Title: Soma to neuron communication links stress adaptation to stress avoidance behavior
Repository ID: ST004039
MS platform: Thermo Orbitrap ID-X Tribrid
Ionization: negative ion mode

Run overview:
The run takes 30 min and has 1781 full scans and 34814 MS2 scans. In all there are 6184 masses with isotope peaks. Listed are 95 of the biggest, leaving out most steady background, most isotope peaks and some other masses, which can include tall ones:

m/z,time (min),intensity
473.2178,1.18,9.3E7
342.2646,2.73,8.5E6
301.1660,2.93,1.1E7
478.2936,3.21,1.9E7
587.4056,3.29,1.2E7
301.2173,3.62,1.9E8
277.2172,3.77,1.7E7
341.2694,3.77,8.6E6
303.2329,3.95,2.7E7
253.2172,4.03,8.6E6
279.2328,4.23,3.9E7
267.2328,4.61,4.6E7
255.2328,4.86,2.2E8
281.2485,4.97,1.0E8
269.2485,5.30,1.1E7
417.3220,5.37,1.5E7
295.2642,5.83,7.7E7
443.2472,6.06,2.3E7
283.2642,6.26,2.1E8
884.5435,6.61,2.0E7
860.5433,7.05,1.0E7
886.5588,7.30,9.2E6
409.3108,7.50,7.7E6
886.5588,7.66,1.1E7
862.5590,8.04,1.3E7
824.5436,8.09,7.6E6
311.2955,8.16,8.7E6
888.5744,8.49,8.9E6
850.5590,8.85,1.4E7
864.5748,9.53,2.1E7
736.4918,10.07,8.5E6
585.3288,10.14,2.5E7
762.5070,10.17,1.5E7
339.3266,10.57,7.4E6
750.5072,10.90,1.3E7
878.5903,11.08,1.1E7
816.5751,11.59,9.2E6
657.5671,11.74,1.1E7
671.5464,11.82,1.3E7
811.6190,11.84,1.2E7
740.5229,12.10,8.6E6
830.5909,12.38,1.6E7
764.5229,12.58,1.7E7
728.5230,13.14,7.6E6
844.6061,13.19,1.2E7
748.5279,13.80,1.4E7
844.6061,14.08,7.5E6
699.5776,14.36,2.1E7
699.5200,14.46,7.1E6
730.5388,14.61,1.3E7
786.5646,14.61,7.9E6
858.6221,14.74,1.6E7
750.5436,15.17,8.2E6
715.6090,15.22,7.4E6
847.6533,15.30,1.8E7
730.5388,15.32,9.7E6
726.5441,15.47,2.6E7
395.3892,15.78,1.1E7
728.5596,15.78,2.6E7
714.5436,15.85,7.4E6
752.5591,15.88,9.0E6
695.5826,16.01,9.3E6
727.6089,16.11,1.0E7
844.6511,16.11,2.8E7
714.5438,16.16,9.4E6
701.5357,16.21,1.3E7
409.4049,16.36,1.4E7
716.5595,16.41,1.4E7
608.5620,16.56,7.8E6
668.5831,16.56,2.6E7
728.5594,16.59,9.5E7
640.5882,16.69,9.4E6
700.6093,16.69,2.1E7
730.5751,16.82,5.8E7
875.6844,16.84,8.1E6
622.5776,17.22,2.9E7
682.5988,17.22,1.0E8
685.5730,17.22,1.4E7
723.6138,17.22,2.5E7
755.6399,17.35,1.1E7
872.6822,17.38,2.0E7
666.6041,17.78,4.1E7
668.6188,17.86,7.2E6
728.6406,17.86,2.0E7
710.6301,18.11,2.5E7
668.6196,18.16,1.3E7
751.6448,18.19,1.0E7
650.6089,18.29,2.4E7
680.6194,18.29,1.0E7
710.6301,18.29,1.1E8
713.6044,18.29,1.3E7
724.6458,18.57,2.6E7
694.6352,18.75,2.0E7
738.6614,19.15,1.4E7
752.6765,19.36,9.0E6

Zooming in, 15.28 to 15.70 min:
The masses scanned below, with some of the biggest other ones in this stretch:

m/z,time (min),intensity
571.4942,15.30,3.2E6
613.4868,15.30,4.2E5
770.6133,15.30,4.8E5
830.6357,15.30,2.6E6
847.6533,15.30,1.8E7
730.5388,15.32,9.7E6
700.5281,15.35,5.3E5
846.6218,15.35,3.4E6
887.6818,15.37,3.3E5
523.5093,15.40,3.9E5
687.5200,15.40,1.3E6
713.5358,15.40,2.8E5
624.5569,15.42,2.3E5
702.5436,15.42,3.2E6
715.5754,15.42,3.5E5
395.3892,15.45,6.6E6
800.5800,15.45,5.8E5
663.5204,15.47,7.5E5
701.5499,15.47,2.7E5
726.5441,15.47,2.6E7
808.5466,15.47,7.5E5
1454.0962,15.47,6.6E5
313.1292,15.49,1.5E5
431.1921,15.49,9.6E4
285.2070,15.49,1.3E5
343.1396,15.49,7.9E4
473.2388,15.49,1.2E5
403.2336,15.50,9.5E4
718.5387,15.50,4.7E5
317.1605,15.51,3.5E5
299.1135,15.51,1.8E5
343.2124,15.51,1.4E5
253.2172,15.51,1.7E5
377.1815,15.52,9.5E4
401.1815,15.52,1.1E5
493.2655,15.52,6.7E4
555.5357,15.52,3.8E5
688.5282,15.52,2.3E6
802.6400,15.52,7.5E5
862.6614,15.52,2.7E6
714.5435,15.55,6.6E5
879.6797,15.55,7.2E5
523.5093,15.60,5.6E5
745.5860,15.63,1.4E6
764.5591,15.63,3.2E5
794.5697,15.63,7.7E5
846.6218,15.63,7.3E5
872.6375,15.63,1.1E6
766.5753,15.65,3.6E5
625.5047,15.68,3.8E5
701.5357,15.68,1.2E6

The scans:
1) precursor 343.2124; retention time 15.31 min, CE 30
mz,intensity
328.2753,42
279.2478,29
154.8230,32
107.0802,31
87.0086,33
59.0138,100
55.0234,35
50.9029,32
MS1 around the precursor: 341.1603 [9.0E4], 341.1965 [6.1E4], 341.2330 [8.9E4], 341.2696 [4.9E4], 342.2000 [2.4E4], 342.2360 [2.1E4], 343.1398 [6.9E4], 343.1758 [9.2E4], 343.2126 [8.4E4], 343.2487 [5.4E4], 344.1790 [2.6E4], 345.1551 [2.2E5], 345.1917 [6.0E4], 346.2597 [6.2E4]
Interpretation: Ion formula C18H31O6-; adduct and structure open. This scan alone may not settle the call. The spectrum may be mixed.

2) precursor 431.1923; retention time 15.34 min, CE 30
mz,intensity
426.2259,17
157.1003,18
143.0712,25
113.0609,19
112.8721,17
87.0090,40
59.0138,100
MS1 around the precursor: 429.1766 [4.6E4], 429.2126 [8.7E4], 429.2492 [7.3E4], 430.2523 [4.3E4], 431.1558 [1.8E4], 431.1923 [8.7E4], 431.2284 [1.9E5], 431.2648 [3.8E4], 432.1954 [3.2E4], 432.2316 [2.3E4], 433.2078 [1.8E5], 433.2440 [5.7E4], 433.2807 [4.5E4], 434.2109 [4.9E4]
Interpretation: Ion formula C20H31O10-; adduct and structure open. Confidence 0.95.
Fragment ions: 143.0712 C7H11O3-; 113.0609 C6H9O2-; 87.0090 C3H3O3-; 59.0138 C2H3O2-

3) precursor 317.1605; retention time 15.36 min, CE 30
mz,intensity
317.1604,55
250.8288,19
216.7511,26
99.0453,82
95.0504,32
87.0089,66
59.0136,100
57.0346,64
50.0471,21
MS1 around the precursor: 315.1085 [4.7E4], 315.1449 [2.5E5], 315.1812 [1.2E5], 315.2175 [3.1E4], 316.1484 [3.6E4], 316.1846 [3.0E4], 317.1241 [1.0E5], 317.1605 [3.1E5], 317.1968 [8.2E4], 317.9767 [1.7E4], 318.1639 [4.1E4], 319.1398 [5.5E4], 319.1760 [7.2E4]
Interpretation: Ion formula C15H25O7-; adduct and structure open. Confidence 0.92.
Fragment ions: 317.1604 C15H25O7- (precursor); 99.0453 C5H7O2-; 95.0504 C6H7O-; 87.0089 C3H3O3-; 59.0136 C2H3O2-; 57.0346 C3H5O-

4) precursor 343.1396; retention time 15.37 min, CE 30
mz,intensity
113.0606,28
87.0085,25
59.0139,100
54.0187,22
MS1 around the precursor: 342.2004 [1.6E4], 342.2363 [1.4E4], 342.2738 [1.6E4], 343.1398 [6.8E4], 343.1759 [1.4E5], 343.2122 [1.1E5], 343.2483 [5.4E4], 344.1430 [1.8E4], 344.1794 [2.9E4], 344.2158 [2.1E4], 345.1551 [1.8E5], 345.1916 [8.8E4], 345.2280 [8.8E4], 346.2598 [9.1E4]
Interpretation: Tentative composition C16H23O8-. Confidence 0.90. The spectrum may be mixed.
Fragment ions: 113.0606 C6H9O2-; 87.0085 C3H3O3-; 59.0139 C2H3O2-

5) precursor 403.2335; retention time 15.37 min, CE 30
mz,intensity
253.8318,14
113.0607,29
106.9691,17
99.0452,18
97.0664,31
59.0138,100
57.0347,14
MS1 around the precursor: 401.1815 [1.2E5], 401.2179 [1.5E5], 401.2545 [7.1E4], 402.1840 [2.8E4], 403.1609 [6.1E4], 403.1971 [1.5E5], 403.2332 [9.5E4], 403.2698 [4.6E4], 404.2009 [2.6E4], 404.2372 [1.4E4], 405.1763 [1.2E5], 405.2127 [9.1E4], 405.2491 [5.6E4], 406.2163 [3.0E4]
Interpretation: Ion formula C20H35O8-; adduct and structure open. Confidence 0.98.
Fragment ions: 113.0607 C6H9O2-; 99.0452 C5H7O2-; 97.0664 C6H9O-; 59.0138 C2H3O2-; 57.0347 C3H5O-

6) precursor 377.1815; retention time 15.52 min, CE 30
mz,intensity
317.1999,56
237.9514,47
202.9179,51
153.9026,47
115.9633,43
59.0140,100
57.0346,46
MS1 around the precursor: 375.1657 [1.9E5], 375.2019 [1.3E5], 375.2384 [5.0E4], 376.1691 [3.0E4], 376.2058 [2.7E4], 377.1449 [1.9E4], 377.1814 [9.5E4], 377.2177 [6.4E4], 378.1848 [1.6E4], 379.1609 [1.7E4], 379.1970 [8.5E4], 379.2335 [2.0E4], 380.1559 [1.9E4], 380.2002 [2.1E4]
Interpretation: Ion formula C17H29O9-; adduct and structure open. This scan alone may not settle the call.

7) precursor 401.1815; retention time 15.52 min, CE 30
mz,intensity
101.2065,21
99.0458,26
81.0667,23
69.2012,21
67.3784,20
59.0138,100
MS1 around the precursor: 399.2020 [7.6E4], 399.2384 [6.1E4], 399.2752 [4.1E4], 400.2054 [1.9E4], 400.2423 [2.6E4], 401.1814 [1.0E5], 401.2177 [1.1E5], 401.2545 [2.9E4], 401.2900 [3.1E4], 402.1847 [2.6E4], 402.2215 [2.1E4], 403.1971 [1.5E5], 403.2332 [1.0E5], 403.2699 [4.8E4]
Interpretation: Tentative composition C19H29O9-. Confidence 0.78. The spectrum may be mixed.
Fragment ions: 99.0458 C5H7O2-; 59.0138 C2H3O2-

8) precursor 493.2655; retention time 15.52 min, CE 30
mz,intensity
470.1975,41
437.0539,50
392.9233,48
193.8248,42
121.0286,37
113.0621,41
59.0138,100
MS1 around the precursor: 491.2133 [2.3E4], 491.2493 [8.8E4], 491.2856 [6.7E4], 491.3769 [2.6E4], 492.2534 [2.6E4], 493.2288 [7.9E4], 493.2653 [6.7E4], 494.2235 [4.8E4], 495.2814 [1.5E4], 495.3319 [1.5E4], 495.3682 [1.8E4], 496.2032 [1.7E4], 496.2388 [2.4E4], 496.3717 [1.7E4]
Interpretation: Tentative composition C23H41O11-. This ion alone may not settle the call. Some main peaks are unassigned, so the spectrum may be mixed. The spectrum may be mixed.

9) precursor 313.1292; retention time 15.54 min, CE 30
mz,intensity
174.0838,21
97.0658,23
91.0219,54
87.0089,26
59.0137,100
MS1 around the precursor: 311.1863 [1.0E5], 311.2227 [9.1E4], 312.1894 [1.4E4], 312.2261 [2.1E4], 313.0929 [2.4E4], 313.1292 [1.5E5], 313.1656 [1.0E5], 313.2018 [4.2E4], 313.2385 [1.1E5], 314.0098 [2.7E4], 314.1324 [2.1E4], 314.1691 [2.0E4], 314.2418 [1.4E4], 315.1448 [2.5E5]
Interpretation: Tentative composition C15H21O7-. This scan alone may not settle the call. Confidence 0.81. The spectrum may be mixed.
Fragment ions: 97.0658 C6H9O-; 87.0089 C3H3O3-; 59.0137 C2H3O2-

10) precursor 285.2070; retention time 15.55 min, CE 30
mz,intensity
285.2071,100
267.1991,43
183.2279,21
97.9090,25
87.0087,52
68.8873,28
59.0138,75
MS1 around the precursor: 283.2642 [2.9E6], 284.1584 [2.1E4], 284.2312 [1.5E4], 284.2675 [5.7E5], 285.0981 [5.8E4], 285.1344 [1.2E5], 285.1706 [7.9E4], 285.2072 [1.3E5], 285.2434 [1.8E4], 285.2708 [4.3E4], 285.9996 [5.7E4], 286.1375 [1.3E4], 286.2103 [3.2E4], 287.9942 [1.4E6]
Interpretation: Ion formula C16H29O4-; adduct and structure open. This scan alone may not settle the call. Confidence 0.95. The spectrum may be mixed.
Fragment ions: 285.2071 C16H29O4- (precursor); 87.0087 C3H3O3-; 59.0138 C2H3O2-

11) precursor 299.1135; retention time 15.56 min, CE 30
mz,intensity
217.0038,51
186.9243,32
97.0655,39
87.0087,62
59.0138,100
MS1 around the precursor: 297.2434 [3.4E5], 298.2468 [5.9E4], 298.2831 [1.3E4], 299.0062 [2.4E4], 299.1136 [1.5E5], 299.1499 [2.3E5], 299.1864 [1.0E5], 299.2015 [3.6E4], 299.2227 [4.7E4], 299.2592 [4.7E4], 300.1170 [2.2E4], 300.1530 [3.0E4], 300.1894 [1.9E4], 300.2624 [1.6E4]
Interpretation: Tentative composition C14H19O7-. Confidence 0.85. The spectrum may be mixed.
Fragment ions: 97.0655 C6H9O-; 87.0087 C3H3O3-; 59.0138 C2H3O2-

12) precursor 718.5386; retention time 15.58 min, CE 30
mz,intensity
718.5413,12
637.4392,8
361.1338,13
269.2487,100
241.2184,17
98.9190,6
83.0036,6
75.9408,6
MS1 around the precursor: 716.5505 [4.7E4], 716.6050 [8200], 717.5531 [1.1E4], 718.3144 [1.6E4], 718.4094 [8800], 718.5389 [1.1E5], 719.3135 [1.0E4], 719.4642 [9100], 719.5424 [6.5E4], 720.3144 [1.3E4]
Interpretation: Likely formula C39H78NO8P ([M-H]-, ion C39H77NO8P-). Confidence 0.96. Class: Glycerophospholipids.
Fragment ions: 718.5413 C39H77NO8P- (precursor); 269.2487 C17H33O2-

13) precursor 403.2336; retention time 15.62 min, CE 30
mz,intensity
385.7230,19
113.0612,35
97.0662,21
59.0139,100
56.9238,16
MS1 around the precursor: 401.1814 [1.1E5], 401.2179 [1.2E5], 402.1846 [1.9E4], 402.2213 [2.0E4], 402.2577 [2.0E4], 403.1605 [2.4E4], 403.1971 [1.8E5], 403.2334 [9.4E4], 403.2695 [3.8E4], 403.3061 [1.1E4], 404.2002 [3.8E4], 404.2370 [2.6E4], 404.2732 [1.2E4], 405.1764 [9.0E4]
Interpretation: Tentative composition C20H35O8-. Confidence 0.88. The spectrum may be mixed.
Fragment ions: 113.0612 C6H9O2-; 97.0662 C6H9O-; 59.0139 C2H3O2-

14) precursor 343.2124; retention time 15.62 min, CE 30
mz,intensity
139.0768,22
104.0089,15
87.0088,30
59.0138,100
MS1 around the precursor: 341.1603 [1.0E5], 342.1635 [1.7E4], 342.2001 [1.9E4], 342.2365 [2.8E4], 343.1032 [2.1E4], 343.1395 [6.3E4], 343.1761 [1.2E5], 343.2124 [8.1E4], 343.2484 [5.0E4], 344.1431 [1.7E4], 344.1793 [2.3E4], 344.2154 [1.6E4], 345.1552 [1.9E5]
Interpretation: Ion formula C18H31O6-; adduct and structure open. Confidence 0.98.
Fragment ions: 139.0768 C8H11O2-; 87.0088 C3H3O3-; 59.0138 C2H3O2-

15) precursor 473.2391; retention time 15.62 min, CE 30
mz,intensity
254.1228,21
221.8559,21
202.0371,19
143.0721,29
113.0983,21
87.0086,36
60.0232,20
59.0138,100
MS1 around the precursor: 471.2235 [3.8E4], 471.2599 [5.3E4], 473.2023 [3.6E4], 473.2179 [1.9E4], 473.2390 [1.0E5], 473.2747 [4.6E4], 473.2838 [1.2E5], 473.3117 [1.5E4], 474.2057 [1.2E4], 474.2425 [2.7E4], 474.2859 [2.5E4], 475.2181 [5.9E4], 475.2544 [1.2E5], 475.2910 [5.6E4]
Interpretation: Tentative composition C23H37O10-. This scan alone may not settle the call. Confidence 0.85. The spectrum may be mixed.
Fragment ions: 143.0721 C7H11O3-; 87.0086 C3H3O3-; 59.0138 C2H3O2-

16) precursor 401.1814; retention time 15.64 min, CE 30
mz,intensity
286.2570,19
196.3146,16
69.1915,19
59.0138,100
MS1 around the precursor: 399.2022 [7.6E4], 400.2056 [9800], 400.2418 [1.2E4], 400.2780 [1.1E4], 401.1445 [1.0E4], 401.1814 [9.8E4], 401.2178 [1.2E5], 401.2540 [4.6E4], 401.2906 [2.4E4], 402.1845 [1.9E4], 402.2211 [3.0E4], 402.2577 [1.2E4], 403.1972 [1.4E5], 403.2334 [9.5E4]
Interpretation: Ion formula C19H29O9-; adduct and structure open. This scan alone may not settle the call. Confidence 0.96. The spectrum may be mixed.
Fragment ions: 59.0138 C2H3O2-

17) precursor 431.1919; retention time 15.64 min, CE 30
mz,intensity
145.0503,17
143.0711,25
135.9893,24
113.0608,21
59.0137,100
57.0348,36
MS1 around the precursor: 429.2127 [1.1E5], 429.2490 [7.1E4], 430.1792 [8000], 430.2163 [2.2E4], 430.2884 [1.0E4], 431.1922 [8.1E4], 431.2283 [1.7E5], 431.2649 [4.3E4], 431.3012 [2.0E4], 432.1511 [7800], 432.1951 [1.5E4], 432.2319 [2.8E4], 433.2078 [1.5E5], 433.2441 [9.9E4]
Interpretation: Ion formula C20H31O10-; adduct and structure open. Confidence 0.95.
Fragment ions: 145.0503 C6H9O4-; 143.0711 C7H11O3-; 113.0608 C6H9O2-; 59.0137 C2H3O2-; 57.0348 C3H5O-

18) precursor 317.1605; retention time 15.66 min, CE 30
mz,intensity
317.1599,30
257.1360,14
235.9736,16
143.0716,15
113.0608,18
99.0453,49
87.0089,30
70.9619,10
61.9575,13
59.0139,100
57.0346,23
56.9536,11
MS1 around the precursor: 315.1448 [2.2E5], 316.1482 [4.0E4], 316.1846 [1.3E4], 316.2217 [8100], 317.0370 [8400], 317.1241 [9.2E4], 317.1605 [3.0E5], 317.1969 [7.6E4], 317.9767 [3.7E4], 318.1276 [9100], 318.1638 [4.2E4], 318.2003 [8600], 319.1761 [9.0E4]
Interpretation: Ion formula C15H25O7-; adduct and structure open. Confidence 0.92.
Fragment ions: 317.1599 C15H25O7- (precursor); 143.0716 C7H11O3-; 113.0608 C6H9O2-; 99.0453 C5H7O2-; 87.0089 C3H3O3-; 59.0139 C2H3O2-; 57.0346 C3H5O-

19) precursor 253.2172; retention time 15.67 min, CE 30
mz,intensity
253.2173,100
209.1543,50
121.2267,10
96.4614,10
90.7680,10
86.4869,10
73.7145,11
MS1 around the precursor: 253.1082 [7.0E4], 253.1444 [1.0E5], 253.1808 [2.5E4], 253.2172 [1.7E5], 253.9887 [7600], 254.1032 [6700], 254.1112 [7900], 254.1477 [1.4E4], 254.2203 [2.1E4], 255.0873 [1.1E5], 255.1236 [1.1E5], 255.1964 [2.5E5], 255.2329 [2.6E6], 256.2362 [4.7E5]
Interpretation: Ion formula C16H29O2-; adduct and structure open. This scan alone may not settle the call. The spectrum may be mixed.

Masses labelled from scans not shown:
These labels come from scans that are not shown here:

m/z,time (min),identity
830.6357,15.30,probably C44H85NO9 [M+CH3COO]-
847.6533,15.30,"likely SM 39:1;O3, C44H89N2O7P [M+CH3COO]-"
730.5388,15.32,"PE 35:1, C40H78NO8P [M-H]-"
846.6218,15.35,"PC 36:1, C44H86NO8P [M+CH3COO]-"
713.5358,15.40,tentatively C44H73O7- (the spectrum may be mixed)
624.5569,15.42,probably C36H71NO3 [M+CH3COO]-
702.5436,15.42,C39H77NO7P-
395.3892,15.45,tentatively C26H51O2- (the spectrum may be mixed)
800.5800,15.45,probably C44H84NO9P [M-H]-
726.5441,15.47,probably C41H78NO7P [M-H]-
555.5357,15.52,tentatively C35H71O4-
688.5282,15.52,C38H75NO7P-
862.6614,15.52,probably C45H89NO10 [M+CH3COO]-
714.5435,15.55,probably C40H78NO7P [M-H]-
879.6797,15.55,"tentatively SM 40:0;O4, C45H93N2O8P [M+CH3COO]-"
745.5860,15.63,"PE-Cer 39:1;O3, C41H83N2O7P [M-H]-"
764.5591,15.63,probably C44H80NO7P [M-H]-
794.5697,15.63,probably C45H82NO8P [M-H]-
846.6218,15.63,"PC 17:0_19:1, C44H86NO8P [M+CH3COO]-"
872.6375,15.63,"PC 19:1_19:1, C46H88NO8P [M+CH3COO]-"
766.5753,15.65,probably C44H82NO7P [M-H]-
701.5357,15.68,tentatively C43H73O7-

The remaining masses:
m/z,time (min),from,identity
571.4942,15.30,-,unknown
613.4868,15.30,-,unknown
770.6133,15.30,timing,probably [M-H]- of the molecule that gives 830.6357 (C44H85NO9)
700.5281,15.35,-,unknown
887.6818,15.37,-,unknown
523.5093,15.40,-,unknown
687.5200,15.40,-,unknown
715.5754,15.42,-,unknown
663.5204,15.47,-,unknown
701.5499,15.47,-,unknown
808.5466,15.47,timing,probably [M-H+CH3COONa]- of the molecule that gives 726.5441 (C41H78NO7P)
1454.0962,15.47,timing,probably [2M-H]- of the molecule that gives 726.5441 (C41H78NO7P)
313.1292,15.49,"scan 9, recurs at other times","tentatively C15H21O7- (the spectrum may be mixed) (perhaps background, or a peak's tail)"
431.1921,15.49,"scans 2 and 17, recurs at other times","C20H31O10- (perhaps background, or a peak's tail)"
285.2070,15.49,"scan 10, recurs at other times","probably C16H29O4- (the spectrum may be mixed) (perhaps background, or a peak's tail)"
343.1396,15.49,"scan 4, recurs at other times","tentatively C16H23O8- (the spectrum may be mixed) (perhaps background, or a peak's tail)"
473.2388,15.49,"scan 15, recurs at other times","tentatively C23H37O10- (the spectrum may be mixed) (perhaps background, or a peak's tail)"
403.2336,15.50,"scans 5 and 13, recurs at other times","C20H35O8- (perhaps background, or a peak's tail)"
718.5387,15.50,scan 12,probably C39H78NO8P [M-H]-
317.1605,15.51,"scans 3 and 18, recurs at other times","C15H25O7- (perhaps background, or a peak's tail)"
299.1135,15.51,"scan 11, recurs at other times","tentatively C14H19O7- (the spectrum may be mixed) (perhaps background, or a peak's tail)"
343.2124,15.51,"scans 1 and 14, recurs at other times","probably C18H31O6- (the spectrum may be mixed) (perhaps background, or a peak's tail)"
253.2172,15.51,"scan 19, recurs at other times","probably C16H29O2- (the spectrum may be mixed) (perhaps background, or a peak's tail)"
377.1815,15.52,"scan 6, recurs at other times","probably C17H29O9- (perhaps background, or a peak's tail)"
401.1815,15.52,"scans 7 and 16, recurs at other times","tentatively C19H29O9- (the spectrum may be mixed) (perhaps background, or a peak's tail)"
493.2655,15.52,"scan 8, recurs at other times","tentatively C23H41O11- (the spectrum may be mixed) (perhaps background, or a peak's tail)"
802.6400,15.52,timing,probably [M-H]- of the molecule that gives 862.6614 (C45H89NO10)
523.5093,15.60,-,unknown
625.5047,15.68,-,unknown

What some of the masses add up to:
- At 15.30 min, 2 masses probably come from one molecule, C44H85NO9: 830.6357 [M+CH3COO]- and 770.6133 [M-H]-.
- At 15.47 min, 3 masses probably come from one molecule, C41H78NO7P: 726.5441 [M-H]-, 808.5466 [M-H+CH3COONa]- and 1454.0962 [2M-H]-.
- At 15.52 min, 2 masses probably come from one molecule, C45H89NO10: 862.6614 [M+CH3COO]- and 802.6400 [M-H]-.